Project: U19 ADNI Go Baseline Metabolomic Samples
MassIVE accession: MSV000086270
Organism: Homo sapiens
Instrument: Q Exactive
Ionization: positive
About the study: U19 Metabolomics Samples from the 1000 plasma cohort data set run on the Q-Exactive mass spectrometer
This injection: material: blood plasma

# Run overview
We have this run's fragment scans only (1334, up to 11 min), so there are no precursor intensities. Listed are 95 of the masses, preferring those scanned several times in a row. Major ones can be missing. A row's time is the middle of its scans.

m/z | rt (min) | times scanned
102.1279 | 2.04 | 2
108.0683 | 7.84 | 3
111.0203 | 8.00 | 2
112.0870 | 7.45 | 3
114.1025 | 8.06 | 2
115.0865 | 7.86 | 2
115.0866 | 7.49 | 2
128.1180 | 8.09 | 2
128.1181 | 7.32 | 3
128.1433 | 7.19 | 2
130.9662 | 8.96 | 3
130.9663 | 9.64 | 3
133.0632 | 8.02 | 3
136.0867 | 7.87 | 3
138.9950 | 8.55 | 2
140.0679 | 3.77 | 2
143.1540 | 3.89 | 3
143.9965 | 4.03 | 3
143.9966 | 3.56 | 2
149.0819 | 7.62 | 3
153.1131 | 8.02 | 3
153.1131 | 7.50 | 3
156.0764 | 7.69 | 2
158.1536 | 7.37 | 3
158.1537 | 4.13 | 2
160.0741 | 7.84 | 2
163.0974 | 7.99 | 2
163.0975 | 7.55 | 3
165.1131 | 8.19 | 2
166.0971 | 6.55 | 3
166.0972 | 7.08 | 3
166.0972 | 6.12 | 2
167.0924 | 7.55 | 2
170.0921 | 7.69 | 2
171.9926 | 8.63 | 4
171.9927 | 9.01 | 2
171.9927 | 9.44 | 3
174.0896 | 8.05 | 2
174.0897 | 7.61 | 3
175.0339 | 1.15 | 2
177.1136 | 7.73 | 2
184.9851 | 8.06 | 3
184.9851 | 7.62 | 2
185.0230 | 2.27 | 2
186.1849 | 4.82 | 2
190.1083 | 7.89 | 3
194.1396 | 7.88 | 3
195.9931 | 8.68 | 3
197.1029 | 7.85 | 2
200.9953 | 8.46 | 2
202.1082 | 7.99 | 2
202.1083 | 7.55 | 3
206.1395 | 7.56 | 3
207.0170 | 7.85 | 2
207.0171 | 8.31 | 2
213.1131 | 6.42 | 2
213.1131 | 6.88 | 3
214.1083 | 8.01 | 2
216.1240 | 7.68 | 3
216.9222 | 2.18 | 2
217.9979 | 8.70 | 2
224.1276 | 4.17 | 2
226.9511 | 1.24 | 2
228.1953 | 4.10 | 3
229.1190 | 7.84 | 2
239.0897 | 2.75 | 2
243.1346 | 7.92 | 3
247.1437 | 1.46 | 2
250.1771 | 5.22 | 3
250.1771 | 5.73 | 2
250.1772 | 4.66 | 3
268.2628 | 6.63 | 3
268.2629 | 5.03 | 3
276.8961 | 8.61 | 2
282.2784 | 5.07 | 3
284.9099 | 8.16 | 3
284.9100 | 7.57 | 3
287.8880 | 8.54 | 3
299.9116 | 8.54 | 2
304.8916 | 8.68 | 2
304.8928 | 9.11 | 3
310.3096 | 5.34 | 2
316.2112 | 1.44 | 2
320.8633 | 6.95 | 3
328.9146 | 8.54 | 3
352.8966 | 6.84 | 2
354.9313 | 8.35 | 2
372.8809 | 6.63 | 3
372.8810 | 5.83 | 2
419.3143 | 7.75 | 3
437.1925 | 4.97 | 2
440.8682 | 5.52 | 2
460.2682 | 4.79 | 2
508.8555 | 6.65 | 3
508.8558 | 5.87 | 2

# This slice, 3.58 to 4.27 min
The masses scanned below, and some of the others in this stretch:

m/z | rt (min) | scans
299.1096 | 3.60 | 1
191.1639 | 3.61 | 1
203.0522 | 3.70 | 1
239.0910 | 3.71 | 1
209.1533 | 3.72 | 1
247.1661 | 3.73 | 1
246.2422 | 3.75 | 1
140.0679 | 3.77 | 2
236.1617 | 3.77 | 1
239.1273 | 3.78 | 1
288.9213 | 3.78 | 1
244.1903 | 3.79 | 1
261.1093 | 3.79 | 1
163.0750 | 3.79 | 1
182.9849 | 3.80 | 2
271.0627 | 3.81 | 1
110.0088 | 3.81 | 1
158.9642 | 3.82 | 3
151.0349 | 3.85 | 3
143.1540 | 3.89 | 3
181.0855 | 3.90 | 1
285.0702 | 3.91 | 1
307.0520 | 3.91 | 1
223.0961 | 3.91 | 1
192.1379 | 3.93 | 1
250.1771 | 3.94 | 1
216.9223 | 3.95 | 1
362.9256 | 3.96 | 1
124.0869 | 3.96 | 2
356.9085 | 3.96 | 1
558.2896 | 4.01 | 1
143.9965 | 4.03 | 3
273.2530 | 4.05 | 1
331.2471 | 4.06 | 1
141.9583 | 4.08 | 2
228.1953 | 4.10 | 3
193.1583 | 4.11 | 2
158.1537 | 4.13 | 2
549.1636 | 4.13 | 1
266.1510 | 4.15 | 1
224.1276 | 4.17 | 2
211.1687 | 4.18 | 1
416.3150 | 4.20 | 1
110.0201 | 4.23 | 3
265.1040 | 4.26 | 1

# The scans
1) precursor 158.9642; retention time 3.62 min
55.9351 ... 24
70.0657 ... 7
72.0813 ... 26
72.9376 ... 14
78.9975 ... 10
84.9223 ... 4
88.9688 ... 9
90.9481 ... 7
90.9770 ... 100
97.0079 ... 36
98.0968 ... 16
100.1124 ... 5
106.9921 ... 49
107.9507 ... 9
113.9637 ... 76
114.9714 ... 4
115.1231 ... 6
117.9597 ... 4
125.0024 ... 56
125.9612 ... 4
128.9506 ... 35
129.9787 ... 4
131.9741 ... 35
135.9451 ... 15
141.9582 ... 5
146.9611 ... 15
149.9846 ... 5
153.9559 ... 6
Reads as salt cluster ion. This scan alone may not settle the call.

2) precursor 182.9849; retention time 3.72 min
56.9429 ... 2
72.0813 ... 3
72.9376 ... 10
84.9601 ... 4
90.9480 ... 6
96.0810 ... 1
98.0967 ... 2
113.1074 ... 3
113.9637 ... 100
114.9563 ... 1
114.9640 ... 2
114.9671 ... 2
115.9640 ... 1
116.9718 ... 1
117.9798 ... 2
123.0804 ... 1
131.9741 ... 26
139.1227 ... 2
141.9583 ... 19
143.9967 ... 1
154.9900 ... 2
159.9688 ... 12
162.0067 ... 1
Reads as inorganic or metal-containing ion.

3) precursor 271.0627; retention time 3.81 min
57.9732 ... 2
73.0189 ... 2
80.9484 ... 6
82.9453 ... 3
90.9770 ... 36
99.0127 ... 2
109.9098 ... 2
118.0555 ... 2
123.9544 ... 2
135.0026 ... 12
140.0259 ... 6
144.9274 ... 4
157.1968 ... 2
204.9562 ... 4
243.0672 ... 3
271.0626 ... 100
Composition C15H12ClN2O+; not identified further. This scan alone may not settle the call.

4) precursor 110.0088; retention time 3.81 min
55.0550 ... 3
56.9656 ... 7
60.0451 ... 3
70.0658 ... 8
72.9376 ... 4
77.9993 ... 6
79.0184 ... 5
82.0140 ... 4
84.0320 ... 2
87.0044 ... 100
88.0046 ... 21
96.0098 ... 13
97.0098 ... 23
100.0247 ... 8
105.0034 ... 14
Reads as magnesium adduct ion (MgC3H4NO2+).

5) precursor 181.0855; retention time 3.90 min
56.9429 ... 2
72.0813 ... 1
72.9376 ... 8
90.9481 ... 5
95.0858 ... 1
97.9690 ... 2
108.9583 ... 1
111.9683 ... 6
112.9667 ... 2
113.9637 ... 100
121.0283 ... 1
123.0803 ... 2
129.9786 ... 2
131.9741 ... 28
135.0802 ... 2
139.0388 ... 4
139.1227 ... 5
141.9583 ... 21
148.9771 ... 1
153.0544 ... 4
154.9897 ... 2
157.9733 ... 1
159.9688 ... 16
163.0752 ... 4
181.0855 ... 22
Best ion formula, uncertain: C10H13O3+. Much of the strong signal is not assigned to this ion.

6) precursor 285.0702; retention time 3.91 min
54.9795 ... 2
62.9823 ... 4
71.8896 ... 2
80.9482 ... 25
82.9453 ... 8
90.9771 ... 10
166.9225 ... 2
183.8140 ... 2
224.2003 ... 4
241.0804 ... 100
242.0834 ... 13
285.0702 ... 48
Reads as inorganic or metal-containing ion. This scan alone may not settle the call.

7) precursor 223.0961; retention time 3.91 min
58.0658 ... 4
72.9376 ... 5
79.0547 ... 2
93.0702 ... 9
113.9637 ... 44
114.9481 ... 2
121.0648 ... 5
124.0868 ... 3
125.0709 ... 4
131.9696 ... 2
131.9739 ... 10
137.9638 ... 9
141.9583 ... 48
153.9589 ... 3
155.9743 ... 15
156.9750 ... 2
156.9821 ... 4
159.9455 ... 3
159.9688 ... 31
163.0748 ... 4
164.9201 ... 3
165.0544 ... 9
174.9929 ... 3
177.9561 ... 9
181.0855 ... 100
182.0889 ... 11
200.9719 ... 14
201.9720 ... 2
Ion C12H15O4+, likely [M+H]+ of C12H14O4; structure open. Much of the strong signal is not assigned to this ion.

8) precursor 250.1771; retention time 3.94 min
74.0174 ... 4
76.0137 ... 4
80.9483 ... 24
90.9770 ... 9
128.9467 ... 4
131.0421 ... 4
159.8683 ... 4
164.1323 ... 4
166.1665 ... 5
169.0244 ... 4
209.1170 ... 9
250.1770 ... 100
Composition C13H25NNaO2+; not identified further. Another ion of the same compound would help confirm this.

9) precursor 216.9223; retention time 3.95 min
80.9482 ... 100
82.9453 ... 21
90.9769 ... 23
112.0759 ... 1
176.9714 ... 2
Reads as salt cluster ion (C2O2ClF3Na3+).

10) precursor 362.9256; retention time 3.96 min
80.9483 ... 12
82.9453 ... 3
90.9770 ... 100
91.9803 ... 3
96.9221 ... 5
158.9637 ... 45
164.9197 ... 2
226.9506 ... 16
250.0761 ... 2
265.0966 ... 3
Reads as salt cluster ion.

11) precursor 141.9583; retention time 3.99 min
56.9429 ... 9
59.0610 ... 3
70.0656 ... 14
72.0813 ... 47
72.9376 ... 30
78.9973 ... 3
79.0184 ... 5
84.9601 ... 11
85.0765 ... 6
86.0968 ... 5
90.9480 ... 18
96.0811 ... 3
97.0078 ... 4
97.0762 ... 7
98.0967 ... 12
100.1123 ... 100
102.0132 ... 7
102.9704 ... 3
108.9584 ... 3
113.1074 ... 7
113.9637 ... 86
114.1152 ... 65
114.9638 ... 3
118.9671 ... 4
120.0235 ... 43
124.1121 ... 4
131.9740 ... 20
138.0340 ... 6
Reads as inorganic or metal-containing ion.

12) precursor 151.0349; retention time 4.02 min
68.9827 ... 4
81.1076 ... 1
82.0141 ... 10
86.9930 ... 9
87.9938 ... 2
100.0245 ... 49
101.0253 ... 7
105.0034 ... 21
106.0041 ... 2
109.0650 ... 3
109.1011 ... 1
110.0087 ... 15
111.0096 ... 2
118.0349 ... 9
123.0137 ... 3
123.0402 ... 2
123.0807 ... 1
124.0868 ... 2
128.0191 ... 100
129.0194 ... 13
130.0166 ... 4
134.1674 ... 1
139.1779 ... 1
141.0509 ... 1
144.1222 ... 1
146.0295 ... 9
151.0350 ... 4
Reads as magnesium adduct ion (MgC5H7N2O2+).

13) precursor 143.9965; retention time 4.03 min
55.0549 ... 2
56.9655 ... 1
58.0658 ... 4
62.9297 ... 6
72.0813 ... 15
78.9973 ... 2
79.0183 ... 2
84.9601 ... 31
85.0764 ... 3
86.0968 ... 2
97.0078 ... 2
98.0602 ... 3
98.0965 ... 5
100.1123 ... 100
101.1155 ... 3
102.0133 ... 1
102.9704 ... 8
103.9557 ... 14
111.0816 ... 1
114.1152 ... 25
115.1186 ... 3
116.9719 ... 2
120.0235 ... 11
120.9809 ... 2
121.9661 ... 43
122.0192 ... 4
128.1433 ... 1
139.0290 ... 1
Unassigned.

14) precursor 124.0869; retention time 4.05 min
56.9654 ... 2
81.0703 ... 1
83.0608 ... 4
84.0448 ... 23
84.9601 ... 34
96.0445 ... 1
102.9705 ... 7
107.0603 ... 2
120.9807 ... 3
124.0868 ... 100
Best ion formula, uncertain: C6H10N3+. The call may need more than this one scan.

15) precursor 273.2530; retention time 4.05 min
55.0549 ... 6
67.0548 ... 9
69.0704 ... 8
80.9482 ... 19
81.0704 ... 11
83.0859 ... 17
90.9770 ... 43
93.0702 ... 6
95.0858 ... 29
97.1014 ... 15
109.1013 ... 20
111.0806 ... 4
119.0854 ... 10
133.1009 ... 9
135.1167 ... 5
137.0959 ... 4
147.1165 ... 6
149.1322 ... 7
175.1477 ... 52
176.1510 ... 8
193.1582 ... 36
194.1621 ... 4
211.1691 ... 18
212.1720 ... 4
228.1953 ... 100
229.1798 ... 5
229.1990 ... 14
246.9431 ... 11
Losses from the precursor: C2H7N to 228.1953. By mass alone: 97.1014 C7H13+, 83.0859 C6H11+.

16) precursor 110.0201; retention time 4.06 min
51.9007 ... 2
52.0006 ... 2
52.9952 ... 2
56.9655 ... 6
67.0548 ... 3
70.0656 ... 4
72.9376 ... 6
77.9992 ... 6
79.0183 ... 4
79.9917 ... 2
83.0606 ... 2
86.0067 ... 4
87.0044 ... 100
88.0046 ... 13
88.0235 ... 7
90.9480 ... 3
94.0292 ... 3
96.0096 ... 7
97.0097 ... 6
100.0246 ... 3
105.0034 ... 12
Reads as inorganic or metal-containing ion.

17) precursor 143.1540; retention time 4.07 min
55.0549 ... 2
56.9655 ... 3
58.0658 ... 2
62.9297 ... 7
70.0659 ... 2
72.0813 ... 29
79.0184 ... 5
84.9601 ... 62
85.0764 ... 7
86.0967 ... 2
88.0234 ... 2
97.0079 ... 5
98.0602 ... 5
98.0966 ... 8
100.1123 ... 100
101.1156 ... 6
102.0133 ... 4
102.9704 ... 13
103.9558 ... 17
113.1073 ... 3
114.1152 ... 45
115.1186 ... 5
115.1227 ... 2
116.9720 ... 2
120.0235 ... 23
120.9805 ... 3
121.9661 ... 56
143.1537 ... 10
Ion C8H19N2+, likely [M+H]+ of C8H18N2; structure open.
Peak formulas, by exact mass:
- m/z 143.1537 C8H19N2+ precursor
- m/z 100.1123 C6H14N+ loss of C2H5N
- m/z 98.0966 C6H12N+ loss of C2H7N
- m/z 85.0764 C4H9N2+ loss of C4H10
- m/z 72.0813 C4H10N+ loss of C4H9N

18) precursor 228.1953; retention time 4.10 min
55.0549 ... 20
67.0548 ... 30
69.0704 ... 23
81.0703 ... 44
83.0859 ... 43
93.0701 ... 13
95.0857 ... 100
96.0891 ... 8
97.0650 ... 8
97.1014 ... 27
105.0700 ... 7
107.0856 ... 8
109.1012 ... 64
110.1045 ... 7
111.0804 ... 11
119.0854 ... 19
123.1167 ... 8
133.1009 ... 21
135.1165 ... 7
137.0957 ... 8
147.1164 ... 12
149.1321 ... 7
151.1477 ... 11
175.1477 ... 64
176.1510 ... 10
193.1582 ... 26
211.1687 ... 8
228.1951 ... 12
Composition C13H26NO2+; not identified further. Class: Fatty Acyls.
Peak formulas, by exact mass:
- m/z 228.1951 C13H26NO2+ precursor
- m/z 211.1687 C13H23O2+ loss of NH3
- m/z 193.1582 C13H21O+ loss of H2O + NH3
- m/z 175.1477 C13H19+ loss of 2 H2O + NH3
- m/z 151.1477 C11H19+ loss of C2H7NO2
- m/z 149.1321 C11H17+
- m/z 147.1164 C11H15+
- m/z 135.1165 C10H15+
- m/z 133.1009 C10H13+
- m/z 123.1167 C9H15+
- m/z 119.0854 C9H11+
- m/z 111.0804 C7H11O+
- m/z 109.1012 C8H13+
- m/z 107.0856 C8H11+
- m/z 105.0700 C8H9+
- m/z 97.1014 C7H13+
- m/z 97.0650 C6H9O+
- m/z 95.0857 C7H11+
- m/z 93.0701 C7H9+
- m/z 83.0859 C6H11+
- m/z 81.0703 C6H9+
- m/z 69.0704 C5H9+
- m/z 67.0548 C5H7+
- m/z 55.0549 C4H7+

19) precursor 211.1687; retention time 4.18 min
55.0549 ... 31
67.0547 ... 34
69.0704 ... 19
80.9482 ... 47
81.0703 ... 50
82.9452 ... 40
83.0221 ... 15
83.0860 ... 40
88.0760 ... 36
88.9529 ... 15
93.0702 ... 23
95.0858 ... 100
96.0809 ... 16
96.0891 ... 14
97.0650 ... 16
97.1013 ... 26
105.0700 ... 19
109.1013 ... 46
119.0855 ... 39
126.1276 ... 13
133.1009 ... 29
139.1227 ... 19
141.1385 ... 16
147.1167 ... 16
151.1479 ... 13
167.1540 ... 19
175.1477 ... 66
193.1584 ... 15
Composition C13H23O2+; not identified further.
Peak formulas, by exact mass:
- m/z 193.1584 C13H21O+ loss of H2O
- m/z 175.1477 C13H19+ loss of 2 H2O
- m/z 151.1479 C11H19+ loss of C2H4O2
- m/z 147.1167 C11H15+
- m/z 133.1009 C10H13+
- m/z 109.1013 C8H13+
- m/z 105.0700 C8H9+
- m/z 97.1013 C7H13+
- m/z 97.0650 C6H9O+
- m/z 95.0858 C7H11+
- m/z 93.0702 C7H9+
- m/z 83.0860 C6H11+
- m/z 81.0703 C6H9+
- m/z 69.0704 C5H9+
- m/z 67.0547 C5H7+
- m/z 55.0549 C4H7+

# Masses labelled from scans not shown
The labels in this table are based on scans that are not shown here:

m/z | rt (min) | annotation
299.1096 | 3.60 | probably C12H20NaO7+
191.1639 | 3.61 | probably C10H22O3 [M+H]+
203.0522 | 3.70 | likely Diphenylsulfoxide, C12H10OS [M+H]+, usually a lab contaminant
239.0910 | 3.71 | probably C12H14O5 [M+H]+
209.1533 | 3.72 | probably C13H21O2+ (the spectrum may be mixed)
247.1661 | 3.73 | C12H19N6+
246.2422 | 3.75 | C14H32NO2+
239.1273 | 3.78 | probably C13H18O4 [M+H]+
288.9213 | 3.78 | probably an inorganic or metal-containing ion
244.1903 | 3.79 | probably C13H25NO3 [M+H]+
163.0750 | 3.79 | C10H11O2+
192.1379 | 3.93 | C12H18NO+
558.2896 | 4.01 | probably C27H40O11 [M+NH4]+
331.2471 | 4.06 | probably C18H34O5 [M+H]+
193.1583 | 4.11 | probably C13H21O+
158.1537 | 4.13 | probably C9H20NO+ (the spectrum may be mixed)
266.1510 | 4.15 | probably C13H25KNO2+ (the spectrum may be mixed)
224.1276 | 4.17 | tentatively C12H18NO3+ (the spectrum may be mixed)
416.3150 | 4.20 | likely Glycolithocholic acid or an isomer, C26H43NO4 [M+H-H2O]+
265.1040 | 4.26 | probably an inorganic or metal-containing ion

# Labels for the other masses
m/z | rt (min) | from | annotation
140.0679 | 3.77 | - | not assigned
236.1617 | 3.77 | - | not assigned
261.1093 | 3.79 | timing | probably [M+Na]+ of the molecule that gives 239.1273 (C13H18O4)
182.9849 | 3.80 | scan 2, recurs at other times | probably an inorganic or metal-containing ion (perhaps background, or a peak's tail)
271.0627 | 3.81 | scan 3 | probably C15H12ClN2O+
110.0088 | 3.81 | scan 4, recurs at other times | probably a magnesium adduct ion (perhaps background, or a peak's tail)
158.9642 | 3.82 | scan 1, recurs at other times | probably a salt cluster ion (perhaps background, or a peak's tail)
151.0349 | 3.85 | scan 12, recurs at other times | probably a magnesium adduct ion (perhaps background, or a peak's tail)
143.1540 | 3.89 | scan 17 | probably C8H18N2 [M+H]+
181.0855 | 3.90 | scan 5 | tentatively C10H13O3+ (the spectrum may be mixed)
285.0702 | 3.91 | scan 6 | probably an inorganic or metal-containing ion
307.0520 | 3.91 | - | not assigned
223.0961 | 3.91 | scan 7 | probably C12H14O4 [M+H]+ (the spectrum may be mixed)
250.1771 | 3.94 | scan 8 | probably C13H25NNaO2+
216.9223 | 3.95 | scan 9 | probably a salt cluster ion
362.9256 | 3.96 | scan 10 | probably a salt cluster ion
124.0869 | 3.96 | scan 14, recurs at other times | tentatively C6H10N3+ (perhaps background, or a peak's tail)
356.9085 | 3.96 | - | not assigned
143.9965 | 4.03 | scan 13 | not assigned
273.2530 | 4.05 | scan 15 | not assigned
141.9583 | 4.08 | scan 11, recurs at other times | probably an inorganic or metal-containing ion (perhaps background, or a peak's tail)
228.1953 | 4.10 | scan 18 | C13H26NO2+
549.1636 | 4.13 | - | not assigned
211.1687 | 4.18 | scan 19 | C13H23O2+
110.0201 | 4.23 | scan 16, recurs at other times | probably an inorganic or metal-containing ion (perhaps background, or a peak's tail)

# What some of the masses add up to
- At 3.78 min, 2 masses probably come from one molecule, C13H18O4: 239.1273 [M+H]+ and 261.1093 [M+Na]+.